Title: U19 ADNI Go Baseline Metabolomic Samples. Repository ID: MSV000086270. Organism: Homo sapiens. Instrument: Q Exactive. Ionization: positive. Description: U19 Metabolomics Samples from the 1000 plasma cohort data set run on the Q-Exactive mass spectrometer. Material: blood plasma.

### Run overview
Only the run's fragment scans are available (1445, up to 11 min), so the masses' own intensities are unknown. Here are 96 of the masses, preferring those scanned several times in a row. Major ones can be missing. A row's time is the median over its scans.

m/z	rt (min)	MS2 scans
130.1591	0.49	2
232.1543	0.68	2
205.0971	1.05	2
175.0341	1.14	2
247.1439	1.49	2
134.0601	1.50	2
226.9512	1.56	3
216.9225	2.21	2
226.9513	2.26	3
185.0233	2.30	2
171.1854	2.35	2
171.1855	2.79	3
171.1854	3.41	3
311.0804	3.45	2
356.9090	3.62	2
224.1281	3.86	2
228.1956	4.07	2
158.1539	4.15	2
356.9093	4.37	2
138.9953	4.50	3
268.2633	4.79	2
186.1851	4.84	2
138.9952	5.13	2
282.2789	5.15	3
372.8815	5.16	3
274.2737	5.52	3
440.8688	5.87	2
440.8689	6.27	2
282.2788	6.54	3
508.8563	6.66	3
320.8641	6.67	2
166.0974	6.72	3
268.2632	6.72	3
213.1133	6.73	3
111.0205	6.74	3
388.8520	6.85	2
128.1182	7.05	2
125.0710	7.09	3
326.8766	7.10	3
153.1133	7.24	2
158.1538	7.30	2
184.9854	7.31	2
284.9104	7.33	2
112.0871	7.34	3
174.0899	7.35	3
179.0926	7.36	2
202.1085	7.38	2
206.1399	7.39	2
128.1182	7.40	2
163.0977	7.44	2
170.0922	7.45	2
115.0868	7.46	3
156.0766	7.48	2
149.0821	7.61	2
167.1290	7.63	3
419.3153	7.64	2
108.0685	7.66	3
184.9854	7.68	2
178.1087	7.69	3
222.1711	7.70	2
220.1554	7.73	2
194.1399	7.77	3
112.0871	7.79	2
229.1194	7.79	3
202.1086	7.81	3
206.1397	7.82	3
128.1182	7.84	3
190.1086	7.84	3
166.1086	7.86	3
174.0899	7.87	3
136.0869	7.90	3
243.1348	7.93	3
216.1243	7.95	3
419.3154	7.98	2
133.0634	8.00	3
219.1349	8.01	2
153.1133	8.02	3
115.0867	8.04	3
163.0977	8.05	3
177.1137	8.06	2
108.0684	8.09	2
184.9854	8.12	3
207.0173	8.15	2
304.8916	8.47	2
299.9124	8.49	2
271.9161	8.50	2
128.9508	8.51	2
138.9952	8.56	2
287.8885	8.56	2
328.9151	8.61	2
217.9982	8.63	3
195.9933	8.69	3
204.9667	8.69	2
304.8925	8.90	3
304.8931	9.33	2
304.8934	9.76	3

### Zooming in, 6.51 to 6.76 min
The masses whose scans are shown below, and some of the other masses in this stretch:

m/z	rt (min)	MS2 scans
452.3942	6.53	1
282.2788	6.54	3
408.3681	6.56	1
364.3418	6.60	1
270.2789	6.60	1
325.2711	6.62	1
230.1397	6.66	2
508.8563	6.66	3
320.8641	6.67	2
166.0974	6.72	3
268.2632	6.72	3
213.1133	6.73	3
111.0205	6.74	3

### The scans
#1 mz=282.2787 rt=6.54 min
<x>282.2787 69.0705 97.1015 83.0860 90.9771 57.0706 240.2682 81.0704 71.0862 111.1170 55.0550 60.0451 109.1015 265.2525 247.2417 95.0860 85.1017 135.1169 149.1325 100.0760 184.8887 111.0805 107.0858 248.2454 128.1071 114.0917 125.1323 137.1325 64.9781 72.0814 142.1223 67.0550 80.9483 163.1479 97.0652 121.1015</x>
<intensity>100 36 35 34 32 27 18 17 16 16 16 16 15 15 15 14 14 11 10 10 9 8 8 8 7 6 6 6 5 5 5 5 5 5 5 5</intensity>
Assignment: Tentatively the lipid FA 18:1 amide (C18H35NO, [M+H]+).
Fragment ions:
  m/z 55.0550 C4H7+
  m/z 57.0706 C4H9+
  m/z 60.0451 C2H6NO+
  m/z 67.0550 C5H7+
  m/z 69.0705 C5H9+
  m/z 71.0862 C5H11+
  m/z 72.0814 C4H10N+
  m/z 81.0704 C6H9+
  m/z 83.0860 C6H11+
  m/z 85.1017 C6H13+
  m/z 95.0860 C7H11+
  m/z 97.0652 C6H9O+
  m/z 97.1015 C7H13+
  m/z 100.0760 C5H10NO+
  m/z 107.0858 C8H11+
  m/z 109.1015 C8H13+
  m/z 111.0805 C7H11O+
  m/z 111.1170 C8H15+
  m/z 114.0917 C6H12NO+
  m/z 121.1015 C9H13+
  m/z 125.1323 C9H17+
  m/z 128.1071 C7H14NO+
  m/z 135.1169 C10H15+
  m/z 137.1325 C10H17+
  m/z 142.1223 C8H16NO+
  m/z 149.1325 C11H17+
  m/z 240.2682 C16H34N+
  m/z 247.2417 C18H31+
  m/z 265.2525 C18H33O+
  m/z 282.2787 C18H36NO+ precursor

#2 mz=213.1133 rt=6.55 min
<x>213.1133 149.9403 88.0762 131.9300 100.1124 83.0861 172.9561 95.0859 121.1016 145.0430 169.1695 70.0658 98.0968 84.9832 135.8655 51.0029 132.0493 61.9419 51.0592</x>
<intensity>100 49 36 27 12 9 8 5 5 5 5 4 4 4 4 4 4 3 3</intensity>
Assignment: Likely inorganic or metal-containing ion. This scan alone may not settle the call.

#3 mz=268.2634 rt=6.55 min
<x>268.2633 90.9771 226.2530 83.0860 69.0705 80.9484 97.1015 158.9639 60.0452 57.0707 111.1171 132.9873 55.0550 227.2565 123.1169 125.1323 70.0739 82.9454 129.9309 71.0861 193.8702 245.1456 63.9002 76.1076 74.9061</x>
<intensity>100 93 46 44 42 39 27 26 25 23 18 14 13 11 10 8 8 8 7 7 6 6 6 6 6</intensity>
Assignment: Tentative composition C17H34NO+.
Fragment ions:
  m/z 55.0550 C4H7+
  m/z 57.0707 C4H9+
  m/z 60.0452 C2H6NO+
  m/z 69.0705 C5H9+
  m/z 71.0861 C5H11+
  m/z 83.0860 C6H11+
  m/z 97.1015 C7H13+
  m/z 111.1171 C8H15+
  m/z 123.1169 C9H15+
  m/z 125.1323 C9H17+
  m/z 226.2530 C15H32N+
  m/z 268.2633 C17H34NO+ precursor
Chance of each structure for C17H33NO [M+H]+:
  N-[(E)-pentadec-2-enyl]acetamide, CCCCCCCCCCCCC=CCNC(C)=O: 0.37
  not listed: 0.63

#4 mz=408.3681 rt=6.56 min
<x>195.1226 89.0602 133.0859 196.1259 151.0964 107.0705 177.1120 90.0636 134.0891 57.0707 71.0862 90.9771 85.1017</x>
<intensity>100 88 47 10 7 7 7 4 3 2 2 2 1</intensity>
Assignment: [M+NH4]+ of C22H46O5; a weak lead is 2-[2-[2-(2-tetradecoxyethoxy)ethoxy]ethoxy]ethanol, CCCCCCCCCCCCCCOCCOCCOCCOCCO or something close to it. Likely class: Organooxygen compounds.
Fragment ions:
  m/z 107.0705 C4H11O3+
  m/z 151.0964 C6H15O4+
  m/z 195.1226 C8H19O5+

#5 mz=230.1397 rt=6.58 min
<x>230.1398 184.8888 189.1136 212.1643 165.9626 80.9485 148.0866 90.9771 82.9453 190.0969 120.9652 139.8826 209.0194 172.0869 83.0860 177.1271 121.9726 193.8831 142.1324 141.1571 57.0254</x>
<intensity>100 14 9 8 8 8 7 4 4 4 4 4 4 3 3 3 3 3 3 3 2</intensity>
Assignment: The ion is C12H16N5+. This scan alone may not settle the call.

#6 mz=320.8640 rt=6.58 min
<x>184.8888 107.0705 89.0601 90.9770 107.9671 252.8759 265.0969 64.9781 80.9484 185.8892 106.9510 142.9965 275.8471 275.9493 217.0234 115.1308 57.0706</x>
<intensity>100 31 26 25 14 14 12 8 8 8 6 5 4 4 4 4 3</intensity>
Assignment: Likely inorganic or metal-containing ion.

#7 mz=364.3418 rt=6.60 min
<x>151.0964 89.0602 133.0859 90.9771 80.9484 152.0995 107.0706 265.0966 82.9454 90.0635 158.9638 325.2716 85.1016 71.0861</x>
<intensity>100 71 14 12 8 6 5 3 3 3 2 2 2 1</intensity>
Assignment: [M+NH4]+ of C20H42O4; a weak lead is 2-[2-(2-tetradecoxyethoxy)ethoxy]ethanol, CCCCCCCCCCCCCCOCCOCCOCCO or something close to it. Likely class: Organooxygen compounds.
Fragment ions:
  m/z 107.0706 C4H11O3+
  m/z 151.0964 C6H15O4+

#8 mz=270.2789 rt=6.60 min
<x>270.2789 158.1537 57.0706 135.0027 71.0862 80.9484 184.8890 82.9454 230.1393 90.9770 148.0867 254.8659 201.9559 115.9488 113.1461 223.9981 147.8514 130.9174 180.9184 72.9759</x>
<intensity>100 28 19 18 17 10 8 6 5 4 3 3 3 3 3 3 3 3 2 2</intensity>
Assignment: Tentative composition C17H36NO+. This scan alone may not settle the call.
Fragment ions:
  m/z 57.0706 C4H9+
  m/z 71.0862 C5H11+
  m/z 158.1537 C9H20NO+
  m/z 270.2789 C17H36NO+ precursor
Chance of each structure for C17H35NO [M+H]+:
  Capsi-amide, CC(=O)NCCCCCCCCCCCCC(C)C: 0.21
  4-(10-methyldodecyl)morpholine, CCC(C)CCCCCCCCCN1CCOCC1: 0.03
  not listed: 0.76

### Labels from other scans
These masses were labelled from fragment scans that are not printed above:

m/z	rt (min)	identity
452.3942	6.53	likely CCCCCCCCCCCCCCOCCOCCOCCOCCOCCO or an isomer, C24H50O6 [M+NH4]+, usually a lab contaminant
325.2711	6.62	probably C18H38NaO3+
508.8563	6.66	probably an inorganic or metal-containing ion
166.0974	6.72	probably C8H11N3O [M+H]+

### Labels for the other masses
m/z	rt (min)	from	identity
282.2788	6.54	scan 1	tentatively FA 18:1 amide, C18H35NO [M+H]+, usually a lab contaminant
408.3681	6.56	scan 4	tentatively 2-[2-[2-(2-tetradecoxyethoxy)ethoxy]ethoxy]ethanol or an isomer, C22H46O5 [M+NH4]+, usually a lab contaminant
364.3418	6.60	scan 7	tentatively 2-[2-(2-tetradecoxyethoxy)ethoxy]ethanol or an isomer, C20H42O4 [M+NH4]+, usually a lab contaminant
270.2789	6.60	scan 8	tentatively C17H36NO+
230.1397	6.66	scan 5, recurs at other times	probably C12H16N5+ (perhaps background, or a peak's tail)
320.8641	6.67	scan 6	probably an inorganic or metal-containing ion
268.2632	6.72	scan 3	tentatively C17H34NO+
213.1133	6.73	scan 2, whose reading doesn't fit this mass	not assigned
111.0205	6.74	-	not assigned